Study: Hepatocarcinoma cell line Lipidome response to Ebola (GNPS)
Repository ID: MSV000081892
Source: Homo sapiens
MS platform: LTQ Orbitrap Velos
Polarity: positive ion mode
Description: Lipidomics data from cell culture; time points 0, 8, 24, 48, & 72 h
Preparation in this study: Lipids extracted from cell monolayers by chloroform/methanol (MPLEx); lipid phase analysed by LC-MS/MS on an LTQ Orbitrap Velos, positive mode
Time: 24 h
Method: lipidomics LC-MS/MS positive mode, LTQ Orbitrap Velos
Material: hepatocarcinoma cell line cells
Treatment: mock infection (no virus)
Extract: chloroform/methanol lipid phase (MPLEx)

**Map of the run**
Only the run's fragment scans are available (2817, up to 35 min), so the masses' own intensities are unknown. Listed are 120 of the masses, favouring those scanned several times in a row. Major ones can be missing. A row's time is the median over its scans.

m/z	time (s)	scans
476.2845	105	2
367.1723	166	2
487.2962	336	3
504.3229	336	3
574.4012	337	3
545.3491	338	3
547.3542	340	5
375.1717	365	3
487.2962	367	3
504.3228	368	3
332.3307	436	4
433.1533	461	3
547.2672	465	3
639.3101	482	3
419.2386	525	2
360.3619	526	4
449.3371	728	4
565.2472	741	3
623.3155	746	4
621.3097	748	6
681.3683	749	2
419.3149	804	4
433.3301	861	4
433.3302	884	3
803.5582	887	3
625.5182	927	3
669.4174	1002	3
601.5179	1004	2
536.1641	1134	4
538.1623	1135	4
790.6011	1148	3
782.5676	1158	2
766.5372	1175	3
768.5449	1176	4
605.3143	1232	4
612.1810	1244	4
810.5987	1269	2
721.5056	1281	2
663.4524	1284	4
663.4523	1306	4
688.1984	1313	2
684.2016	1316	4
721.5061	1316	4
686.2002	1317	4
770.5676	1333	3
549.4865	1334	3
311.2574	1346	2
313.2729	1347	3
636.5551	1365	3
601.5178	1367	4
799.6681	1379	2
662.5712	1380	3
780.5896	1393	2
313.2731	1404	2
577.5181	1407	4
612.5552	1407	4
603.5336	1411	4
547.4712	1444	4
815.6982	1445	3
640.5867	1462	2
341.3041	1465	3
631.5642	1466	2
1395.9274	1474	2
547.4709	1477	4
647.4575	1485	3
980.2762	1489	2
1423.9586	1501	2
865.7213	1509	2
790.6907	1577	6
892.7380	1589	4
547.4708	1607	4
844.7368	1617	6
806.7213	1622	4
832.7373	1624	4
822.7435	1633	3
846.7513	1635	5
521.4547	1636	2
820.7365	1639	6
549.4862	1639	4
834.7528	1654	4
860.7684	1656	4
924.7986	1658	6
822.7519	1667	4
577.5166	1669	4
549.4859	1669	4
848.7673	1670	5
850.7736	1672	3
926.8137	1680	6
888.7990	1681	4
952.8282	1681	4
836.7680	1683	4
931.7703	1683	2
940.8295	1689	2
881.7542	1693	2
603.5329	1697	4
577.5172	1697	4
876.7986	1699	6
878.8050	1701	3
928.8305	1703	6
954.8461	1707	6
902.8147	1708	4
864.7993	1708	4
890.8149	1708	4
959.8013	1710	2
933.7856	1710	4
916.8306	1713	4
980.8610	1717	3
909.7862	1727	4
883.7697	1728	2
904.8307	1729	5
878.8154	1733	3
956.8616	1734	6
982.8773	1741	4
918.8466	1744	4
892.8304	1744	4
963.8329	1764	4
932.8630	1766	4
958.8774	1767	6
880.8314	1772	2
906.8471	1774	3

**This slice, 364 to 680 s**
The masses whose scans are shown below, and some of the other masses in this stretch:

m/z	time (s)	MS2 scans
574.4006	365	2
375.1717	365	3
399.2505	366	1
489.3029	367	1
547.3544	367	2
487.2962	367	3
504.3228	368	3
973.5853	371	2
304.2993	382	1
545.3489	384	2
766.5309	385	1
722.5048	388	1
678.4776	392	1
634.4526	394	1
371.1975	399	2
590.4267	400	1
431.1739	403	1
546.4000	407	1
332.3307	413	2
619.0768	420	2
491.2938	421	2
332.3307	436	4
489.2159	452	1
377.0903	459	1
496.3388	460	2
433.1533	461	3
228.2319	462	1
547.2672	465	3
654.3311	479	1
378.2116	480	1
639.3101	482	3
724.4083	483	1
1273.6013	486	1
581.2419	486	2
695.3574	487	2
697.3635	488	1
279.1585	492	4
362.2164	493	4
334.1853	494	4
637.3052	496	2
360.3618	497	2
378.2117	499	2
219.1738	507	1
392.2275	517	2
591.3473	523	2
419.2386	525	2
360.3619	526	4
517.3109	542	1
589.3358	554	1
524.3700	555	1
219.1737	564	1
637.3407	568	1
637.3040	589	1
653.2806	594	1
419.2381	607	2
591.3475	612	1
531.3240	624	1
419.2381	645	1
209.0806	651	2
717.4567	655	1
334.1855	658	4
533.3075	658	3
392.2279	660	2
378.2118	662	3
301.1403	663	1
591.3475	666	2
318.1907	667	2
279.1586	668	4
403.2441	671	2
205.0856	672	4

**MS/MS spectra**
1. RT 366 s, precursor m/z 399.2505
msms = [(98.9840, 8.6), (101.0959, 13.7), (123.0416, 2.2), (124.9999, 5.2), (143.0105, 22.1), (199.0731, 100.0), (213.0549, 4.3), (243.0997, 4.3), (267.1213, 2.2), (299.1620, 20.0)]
C18H39O7P, [M+H]+: Tri(butoxyethyl)phosphate or an isomer (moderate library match). CCCCOCCOP(=O)(OCCOCCCC)OCCOCCCC. (Organic acids and derivatives > Organic phosphoric acids and derivatives).
Peak formulas, by exact mass: m/z 299.1620 C12H28O6P+; m/z 243.0997 C8H20O6P+; m/z 199.0731 C6H16O5P+; m/z 143.0105 C2H8O5P+; m/z 124.9999 C2H6O4P+

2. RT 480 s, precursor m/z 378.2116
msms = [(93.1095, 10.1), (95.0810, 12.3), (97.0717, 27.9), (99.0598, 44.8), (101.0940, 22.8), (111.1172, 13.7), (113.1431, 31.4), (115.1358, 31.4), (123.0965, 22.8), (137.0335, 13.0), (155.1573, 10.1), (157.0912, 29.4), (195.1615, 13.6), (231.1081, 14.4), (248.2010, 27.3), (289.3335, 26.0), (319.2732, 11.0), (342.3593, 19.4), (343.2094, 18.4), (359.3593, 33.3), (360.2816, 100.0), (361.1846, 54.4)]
By mass alone: 111.1172 C8H15+.

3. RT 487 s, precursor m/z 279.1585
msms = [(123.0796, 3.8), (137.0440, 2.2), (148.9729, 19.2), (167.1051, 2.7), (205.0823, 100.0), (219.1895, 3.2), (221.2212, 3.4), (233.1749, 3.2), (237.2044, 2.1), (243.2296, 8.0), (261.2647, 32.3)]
Ion formula C16H23O4+; adduct and structure open. This scan alone may not settle the call. Much of the strong signal is not assigned to this ion.

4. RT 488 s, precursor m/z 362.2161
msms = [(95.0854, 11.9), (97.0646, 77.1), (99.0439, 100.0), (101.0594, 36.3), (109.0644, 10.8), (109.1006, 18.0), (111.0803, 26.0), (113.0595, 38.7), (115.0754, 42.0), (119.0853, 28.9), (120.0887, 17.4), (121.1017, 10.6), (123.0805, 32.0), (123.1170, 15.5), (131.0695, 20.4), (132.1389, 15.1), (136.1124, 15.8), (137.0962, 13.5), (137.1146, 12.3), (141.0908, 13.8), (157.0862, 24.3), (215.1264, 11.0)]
Ion C17H32NO7+, likely [M+NH4]+ of C17H28O7; structure open. Estimated probability 0.78.
Peak formulas, by exact mass: m/z 157.0862 C8H13O3+; m/z 141.0908 C8H13O2+; m/z 137.0962 C9H13O+; m/z 131.0695 C6H11O3+; m/z 123.1170 C9H15+; m/z 123.0805 C8H11O+; m/z 121.1017 C9H13+; m/z 119.0853 C9H11+; m/z 115.0754 C6H11O2+; m/z 113.0595 C6H9O2+; m/z 111.0803 C7H11O+; m/z 109.1006 C8H13+; m/z 109.0644 C7H9O+; m/z 101.0594 C5H9O2+; m/z 99.0439 C5H7O2+; m/z 97.0646 C6H9O+; m/z 95.0854 C7H11+

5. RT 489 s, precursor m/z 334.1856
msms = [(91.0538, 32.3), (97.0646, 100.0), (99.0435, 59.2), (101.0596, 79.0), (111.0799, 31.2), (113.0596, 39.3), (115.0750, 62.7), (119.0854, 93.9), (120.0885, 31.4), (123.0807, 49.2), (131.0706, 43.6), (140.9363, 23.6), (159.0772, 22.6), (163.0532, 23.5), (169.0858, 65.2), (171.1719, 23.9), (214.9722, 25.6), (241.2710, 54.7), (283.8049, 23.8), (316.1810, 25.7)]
Ion formula probably C15H28NO7+. This spectrum alone may not be enough to confirm it. Estimated probability 0.81.
Peak formulas, by exact mass: m/z 169.0858 C9H13O3+; m/z 163.0532 C13H7+; m/z 131.0706 C6H11O3+; m/z 123.0807 C8H11O+; m/z 119.0854 C9H11+; m/z 115.0750 C6H11O2+; m/z 113.0596 C6H9O2+; m/z 111.0799 C7H11O+; m/z 101.0596 C5H9O2+; m/z 99.0435 C5H7O2+; m/z 97.0646 C6H9O+; m/z 91.0538 C7H7+

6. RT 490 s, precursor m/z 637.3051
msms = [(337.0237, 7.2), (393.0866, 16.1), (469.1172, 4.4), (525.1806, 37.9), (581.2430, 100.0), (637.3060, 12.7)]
Ion formula probably C33H51O8P2+. This ion alone may not settle the call. Estimated probability 0.68.
Peak formulas, by exact mass: m/z 637.3060 C33H51O8P2+ (precursor); m/z 581.2430 C29H43O8P2+ (C4H8 lost); m/z 525.1806 C25H35O8P2+; m/z 469.1172 C21H27O8P2+; m/z 393.0866 C15H23O8P2+; m/z 337.0237 C11H15O8P2+

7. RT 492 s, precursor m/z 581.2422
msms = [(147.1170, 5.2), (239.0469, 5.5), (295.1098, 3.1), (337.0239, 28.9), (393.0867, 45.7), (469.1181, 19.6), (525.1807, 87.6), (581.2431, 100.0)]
Neutral losses: C4H8 to 525.1807. By mass alone: 147.1170 C11H15+.

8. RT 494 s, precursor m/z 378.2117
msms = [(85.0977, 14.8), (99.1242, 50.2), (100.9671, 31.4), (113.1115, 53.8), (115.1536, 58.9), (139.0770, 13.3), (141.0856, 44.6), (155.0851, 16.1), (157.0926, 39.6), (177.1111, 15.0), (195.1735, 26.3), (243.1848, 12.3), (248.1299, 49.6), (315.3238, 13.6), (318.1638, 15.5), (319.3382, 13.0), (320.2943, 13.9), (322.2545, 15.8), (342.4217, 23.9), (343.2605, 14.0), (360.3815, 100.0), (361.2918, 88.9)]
By mass alone: 155.0851 C12H11+.

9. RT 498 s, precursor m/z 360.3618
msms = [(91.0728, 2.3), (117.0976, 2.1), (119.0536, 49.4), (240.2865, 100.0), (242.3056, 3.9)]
Ion formula probably C25H46N+. This scan alone may not settle the call. Much of the strong signal is not assigned to this ion.

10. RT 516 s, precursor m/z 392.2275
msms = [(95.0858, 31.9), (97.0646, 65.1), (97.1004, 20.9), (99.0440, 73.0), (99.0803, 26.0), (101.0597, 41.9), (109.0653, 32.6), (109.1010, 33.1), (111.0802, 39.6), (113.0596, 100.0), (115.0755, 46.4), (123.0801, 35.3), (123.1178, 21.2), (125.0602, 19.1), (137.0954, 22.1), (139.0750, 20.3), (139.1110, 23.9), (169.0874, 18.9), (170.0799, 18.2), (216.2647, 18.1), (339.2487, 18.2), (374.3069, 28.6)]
Ion formula probably C18H34NO8+. Estimated probability 0.54.
Peak formulas, by exact mass: m/z 139.1110 C9H15O+; m/z 139.0750 C8H11O2+; m/z 137.0954 C9H13O+; m/z 125.0602 C7H9O2+; m/z 123.1178 C9H15+; m/z 123.0801 C8H11O+; m/z 115.0755 C6H11O2+; m/z 113.0596 C6H9O2+; m/z 111.0802 C7H11O+; m/z 109.1010 C8H13+; m/z 109.0653 C7H9O+; m/z 101.0597 C5H9O2+; m/z 99.0803 C6H11O+; m/z 99.0440 C5H7O2+; m/z 97.1004 C7H13+; m/z 97.0646 C6H9O+; m/z 95.0858 C7H11+

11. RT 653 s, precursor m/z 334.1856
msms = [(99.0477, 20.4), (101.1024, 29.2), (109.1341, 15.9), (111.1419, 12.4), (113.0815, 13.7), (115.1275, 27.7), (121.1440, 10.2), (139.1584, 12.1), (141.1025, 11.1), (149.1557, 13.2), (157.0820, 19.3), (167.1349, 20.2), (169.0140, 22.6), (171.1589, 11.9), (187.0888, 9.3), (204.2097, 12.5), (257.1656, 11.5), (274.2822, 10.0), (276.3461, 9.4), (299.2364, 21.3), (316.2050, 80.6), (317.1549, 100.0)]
Ion formula C15H28NO7+; adduct and structure open. This scan alone may not settle the call. Much of the strong signal is not assigned to this ion.

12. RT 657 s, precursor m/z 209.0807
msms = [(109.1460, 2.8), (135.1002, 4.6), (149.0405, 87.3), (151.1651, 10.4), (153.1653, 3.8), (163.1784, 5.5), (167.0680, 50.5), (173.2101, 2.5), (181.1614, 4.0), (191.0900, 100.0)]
Ion formula probably C11H13O4+. This scan alone may not settle the call. Much of the strong signal is not assigned to this ion.

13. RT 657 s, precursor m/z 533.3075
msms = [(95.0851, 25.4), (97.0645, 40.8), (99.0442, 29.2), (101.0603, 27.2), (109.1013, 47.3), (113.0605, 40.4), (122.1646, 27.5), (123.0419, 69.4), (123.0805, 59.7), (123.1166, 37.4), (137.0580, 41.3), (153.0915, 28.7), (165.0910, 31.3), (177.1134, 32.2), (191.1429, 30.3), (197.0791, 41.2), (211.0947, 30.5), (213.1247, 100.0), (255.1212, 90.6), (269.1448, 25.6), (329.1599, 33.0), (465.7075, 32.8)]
Ion formula probably C30H45O8+. This scan alone may not settle the call.

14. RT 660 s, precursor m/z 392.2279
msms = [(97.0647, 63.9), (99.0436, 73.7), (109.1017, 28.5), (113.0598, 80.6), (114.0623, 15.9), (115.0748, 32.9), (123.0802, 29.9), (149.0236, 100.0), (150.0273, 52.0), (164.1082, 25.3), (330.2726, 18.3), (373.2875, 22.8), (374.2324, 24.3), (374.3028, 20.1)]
By mass alone: 123.0802 C8H11O+, 113.0598 C6H9O2+, 109.1017 C8H13+, 99.0436 C5H7O2+, 97.0647 C6H9O+.

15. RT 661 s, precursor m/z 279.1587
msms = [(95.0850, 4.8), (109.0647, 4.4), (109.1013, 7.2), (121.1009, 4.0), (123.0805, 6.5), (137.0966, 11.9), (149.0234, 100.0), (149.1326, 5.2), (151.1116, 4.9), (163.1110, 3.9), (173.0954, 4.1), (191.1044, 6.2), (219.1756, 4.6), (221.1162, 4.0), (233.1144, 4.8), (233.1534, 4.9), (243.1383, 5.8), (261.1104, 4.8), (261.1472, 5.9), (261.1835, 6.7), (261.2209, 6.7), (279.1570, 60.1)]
Ion C16H23O4+, likely [M+H]+ of C16H22O4; structure open. Estimated probability 1.00. Class: Benzene and substituted derivatives.
Peak formulas, by exact mass: m/z 279.1570 C16H23O4+ (precursor); m/z 243.1383 C16H19O2+ (2 H2O lost); m/z 233.1534 C15H21O2+ (CH2O2 lost); m/z 221.1162 C13H17O3+ (C3H6O lost); m/z 173.0954 C12H13O+; m/z 151.1116 C10H15O+; m/z 149.1326 C11H17+; m/z 149.0234 C8H5O3+; m/z 137.0966 C9H13O+; m/z 123.0805 C8H11O+; m/z 109.1013 C8H13+; m/z 109.0647 C7H9O+; m/z 95.0850 C7H11+

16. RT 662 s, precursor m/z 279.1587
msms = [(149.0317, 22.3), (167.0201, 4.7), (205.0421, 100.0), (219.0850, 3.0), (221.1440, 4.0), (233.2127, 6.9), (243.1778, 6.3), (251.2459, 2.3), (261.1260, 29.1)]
Ion formula C16H23O4+; adduct and structure open. This scan alone may not settle the call. Much of the strong signal is not assigned to this ion.

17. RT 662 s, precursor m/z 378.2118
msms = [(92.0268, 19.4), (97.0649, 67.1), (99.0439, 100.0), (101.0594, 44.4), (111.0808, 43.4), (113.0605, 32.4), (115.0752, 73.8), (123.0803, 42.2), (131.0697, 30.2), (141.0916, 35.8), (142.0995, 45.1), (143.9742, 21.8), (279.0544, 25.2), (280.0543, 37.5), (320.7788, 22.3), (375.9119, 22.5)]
Ion formula probably C17H32NO8+. This spectrum alone may not be enough to confirm it. Estimated probability 0.66.
Peak formulas, by exact mass: m/z 141.0916 C8H13O2+; m/z 131.0697 C6H11O3+; m/z 123.0803 C8H11O+; m/z 115.0752 C6H11O2+; m/z 113.0605 C6H9O2+; m/z 111.0808 C7H11O+; m/z 101.0594 C5H9O2+; m/z 99.0439 C5H7O2+; m/z 97.0649 C6H9O+

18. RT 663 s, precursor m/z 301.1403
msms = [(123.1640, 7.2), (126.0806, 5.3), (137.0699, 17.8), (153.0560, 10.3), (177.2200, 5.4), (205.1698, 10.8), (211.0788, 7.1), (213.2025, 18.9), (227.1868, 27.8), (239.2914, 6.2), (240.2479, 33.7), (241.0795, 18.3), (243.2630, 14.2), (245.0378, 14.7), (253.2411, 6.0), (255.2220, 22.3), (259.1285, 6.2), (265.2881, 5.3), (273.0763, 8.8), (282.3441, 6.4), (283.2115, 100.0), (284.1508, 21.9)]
Ion formula probably C16H22NaO4+. This scan alone may not settle the call. Much of the strong signal is not assigned to this ion.

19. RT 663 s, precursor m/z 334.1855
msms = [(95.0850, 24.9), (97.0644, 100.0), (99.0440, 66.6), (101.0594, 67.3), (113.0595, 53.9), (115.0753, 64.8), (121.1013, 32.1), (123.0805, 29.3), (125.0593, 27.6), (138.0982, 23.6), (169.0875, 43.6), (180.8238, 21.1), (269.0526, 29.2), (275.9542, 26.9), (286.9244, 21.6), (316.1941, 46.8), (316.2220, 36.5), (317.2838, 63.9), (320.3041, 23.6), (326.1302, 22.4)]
Ion C15H28NO7+, likely [M+NH4]+ of C15H24O7; structure open. This scan alone may not settle the call. Estimated probability 0.75.
Peak formulas, by exact mass: m/z 125.0593 C7H9O2+; m/z 123.0805 C8H11O+; m/z 121.1013 C9H13+; m/z 115.0753 C6H11O2+; m/z 113.0595 C6H9O2+; m/z 101.0594 C5H9O2+; m/z 99.0440 C5H7O2+; m/z 97.0644 C6H9O+; m/z 95.0850 C7H11+

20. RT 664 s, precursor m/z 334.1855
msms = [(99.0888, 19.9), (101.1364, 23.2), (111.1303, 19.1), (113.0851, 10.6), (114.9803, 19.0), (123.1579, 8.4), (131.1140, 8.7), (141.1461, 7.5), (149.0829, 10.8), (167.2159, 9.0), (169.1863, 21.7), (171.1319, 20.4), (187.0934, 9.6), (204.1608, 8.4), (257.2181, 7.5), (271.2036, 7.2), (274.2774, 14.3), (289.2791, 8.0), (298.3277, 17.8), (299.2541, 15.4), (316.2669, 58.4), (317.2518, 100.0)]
Ion formula C15H28NO7+; adduct and structure open. This scan alone may not settle the call. Much of the strong signal is not assigned to this ion.

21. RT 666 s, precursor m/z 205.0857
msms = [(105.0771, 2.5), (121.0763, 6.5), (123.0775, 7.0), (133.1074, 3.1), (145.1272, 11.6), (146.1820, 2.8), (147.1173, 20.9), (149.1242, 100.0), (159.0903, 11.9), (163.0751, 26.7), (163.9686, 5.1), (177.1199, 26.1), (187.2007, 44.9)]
Ion formula probably C12H13O3+. This scan alone may not settle the call. Much of the strong signal is not assigned to this ion.

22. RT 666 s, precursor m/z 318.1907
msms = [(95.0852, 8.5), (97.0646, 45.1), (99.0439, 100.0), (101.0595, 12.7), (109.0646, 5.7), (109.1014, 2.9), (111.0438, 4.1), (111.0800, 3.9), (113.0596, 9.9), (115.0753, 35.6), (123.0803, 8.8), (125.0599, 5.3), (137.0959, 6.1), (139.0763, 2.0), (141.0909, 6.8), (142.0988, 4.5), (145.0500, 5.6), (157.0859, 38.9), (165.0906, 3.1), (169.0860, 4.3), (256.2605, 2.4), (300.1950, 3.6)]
Ion C15H28NO6+, likely [M+NH4]+ of C15H24O6; structure open. Estimated probability 0.88.
Ranked candidates for C15H24O6 [M+NH4]+: 0.11 CC=COC1C(C2COC(C)(C)O2)OC2OC(C)(C)OC21; 0.89 not listed
Peak formulas, by exact mass: m/z 169.0860 C9H13O3+; m/z 157.0859 C8H13O3+; m/z 145.0500 C6H9O4+; m/z 141.0909 C8H13O2+; m/z 137.0959 C9H13O+; m/z 125.0599 C7H9O2+; m/z 123.0803 C8H11O+; m/z 115.0753 C6H11O2+; m/z 113.0596 C6H9O2+; m/z 111.0438 C6H7O2+; m/z 109.0646 C7H9O+; m/z 101.0595 C5H9O2+; m/z 99.0439 C5H7O2+; m/z 97.0646 C6H9O+; m/z 95.0852 C7H11+

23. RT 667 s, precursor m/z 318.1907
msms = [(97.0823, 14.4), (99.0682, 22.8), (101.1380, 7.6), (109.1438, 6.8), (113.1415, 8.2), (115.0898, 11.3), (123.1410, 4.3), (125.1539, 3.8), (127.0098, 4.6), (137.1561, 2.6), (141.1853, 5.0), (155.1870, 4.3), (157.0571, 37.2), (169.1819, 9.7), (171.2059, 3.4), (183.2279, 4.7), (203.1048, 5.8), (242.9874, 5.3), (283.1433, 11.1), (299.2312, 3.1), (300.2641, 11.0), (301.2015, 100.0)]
Ion formula C15H28NO6+; adduct and structure open. This scan alone may not settle the call. Much of the strong signal is not assigned to this ion.

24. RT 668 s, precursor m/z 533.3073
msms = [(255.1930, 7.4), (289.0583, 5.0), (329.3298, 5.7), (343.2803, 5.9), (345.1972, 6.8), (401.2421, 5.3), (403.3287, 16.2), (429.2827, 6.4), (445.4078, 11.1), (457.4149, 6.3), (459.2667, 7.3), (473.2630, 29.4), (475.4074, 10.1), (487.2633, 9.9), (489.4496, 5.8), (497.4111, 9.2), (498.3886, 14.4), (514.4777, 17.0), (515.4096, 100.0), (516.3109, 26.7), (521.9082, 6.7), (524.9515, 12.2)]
Ion formula probably C30H45O8+. This scan alone may not settle the call. Much of the strong signal is not assigned to this ion.

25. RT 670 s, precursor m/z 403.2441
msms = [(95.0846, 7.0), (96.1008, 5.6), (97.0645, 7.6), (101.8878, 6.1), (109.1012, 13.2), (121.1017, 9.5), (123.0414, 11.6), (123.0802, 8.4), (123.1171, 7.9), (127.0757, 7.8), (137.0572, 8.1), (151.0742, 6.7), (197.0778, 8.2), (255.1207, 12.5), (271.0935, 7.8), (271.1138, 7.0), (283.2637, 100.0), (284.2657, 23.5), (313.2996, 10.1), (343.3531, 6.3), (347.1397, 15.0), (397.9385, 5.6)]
By mass alone: 127.0757 C7H11O2+, 123.1171 C9H15+, 123.0802 C8H11O+, 121.1017 C9H13+, 109.1012 C8H13+, 97.0645 C6H9O+. Candidate ion formulas, none certain: C22H36NaO5+, score 0.11.

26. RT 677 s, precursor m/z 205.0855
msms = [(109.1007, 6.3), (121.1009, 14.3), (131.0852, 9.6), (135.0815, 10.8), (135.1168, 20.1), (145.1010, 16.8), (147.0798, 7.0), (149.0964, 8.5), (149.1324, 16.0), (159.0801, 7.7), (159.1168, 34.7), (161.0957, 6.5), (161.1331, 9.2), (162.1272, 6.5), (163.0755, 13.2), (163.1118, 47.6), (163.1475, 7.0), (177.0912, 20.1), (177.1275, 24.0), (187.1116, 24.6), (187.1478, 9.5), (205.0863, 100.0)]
Ion formula probably C12H13O3+. This scan alone may not settle the call.

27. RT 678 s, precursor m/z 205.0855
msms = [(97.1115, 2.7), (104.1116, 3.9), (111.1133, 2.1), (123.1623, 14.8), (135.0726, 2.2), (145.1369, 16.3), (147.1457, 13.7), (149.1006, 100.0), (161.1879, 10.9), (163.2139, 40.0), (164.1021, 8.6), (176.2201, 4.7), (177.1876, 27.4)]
Ion formula C12H13O3+; adduct and structure open. This scan alone may not settle the call. Much of the strong signal is not assigned to this ion.

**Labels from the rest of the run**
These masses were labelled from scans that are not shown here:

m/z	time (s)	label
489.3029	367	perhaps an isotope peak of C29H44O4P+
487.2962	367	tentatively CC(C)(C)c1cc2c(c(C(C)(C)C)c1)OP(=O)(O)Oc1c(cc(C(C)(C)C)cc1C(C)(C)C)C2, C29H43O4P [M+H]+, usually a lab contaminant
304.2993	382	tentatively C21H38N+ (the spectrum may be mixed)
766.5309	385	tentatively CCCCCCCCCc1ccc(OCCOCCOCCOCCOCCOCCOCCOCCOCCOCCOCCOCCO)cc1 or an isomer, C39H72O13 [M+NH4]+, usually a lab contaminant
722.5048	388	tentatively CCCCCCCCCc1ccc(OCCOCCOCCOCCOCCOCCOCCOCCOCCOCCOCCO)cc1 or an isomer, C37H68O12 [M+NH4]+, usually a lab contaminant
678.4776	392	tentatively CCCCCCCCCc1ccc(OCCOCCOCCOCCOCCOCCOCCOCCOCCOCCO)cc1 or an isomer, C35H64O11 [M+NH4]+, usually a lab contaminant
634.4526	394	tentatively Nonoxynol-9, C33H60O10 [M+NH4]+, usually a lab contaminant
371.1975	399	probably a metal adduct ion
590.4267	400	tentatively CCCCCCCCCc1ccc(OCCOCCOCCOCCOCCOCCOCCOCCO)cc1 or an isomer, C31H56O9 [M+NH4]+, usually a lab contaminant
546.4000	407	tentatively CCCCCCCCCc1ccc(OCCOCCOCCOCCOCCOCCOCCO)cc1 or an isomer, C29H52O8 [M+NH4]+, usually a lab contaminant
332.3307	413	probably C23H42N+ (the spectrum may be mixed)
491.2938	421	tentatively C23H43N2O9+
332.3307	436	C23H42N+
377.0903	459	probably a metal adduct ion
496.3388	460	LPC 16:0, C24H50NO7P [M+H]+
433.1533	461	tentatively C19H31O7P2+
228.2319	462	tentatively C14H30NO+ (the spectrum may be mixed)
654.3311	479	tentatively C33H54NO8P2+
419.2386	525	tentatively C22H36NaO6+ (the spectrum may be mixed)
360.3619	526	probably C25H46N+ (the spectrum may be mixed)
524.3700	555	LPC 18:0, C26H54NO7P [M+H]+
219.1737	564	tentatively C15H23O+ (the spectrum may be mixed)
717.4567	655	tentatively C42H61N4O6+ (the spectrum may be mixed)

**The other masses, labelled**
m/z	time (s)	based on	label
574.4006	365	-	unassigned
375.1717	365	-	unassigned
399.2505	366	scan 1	tentatively Tri(butoxyethyl)phosphate or an isomer, C18H39O7P [M+H]+, usually a lab contaminant
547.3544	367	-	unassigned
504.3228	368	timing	probably [M+NH4]+ of the molecule that gives 487.2962 (C29H43O4P), usually a lab contaminant
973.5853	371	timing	probably [2M+H]+ of the molecule that gives 487.2962 (C29H43O4P), usually a lab contaminant
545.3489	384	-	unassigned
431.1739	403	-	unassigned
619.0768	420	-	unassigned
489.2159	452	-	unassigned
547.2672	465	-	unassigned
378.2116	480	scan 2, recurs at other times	unassigned (perhaps background, or a peak's tail)
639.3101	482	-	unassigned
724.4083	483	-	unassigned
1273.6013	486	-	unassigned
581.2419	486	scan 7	unassigned
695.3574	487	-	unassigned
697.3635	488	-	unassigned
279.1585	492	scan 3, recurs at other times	probably C16H23O4+ (the spectrum may be mixed) (perhaps background, or a peak's tail)
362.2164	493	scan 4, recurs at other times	probably C17H28O7 [M+NH4]+ (perhaps background, or a peak's tail)
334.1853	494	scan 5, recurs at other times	tentatively C15H28NO7+ (perhaps background, or a peak's tail)
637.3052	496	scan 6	tentatively C33H51O8P2+
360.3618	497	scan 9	tentatively C25H46N+ (the spectrum may be mixed)
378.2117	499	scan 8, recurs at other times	unassigned (perhaps background, or a peak's tail)
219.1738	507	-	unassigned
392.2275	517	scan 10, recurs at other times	tentatively C18H34NO8+ (perhaps background, or a peak's tail)
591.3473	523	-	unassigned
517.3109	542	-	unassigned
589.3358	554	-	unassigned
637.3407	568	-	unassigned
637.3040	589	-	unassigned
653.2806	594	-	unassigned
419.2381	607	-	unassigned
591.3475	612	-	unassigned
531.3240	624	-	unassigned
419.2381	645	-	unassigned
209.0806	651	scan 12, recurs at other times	tentatively C11H13O4+ (the spectrum may be mixed) (perhaps background, or a peak's tail)
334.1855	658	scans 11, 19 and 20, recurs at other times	probably C15H24O7 [M+NH4]+ (perhaps background, or a peak's tail)
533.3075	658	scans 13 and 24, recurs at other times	tentatively C30H45O8+ (perhaps background, or a peak's tail)
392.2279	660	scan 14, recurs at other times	unassigned (perhaps background, or a peak's tail)
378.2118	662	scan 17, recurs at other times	tentatively C17H32NO8+ (perhaps background, or a peak's tail)
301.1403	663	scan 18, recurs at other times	tentatively C16H22NaO4+ (the spectrum may be mixed) (perhaps background, or a peak's tail)
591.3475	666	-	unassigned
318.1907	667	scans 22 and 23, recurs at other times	probably C15H24O6 [M+NH4]+ (perhaps background, or a peak's tail)
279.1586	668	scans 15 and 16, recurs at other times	probably C16H22O4 [M+H]+ (perhaps background, or a peak's tail)
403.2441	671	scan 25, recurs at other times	unassigned (perhaps background, or a peak's tail)
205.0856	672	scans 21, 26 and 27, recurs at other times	tentatively C12H13O3+ (the spectrum may be mixed) (perhaps background, or a peak's tail)

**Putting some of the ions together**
- At 367 s, 3 masses probably come from one molecule, tentatively CC(C)(C)c1cc2c(c(C(C)(C)C)c1)OP(=O)(O)Oc1c(cc(C(C)(C)C)cc1C(C)(C)C)C2 (C29H43O4P), usually a lab contaminant: 487.2962 [M+H]+, 504.3228 [M+NH4]+ and 973.5853 [2M+H]+.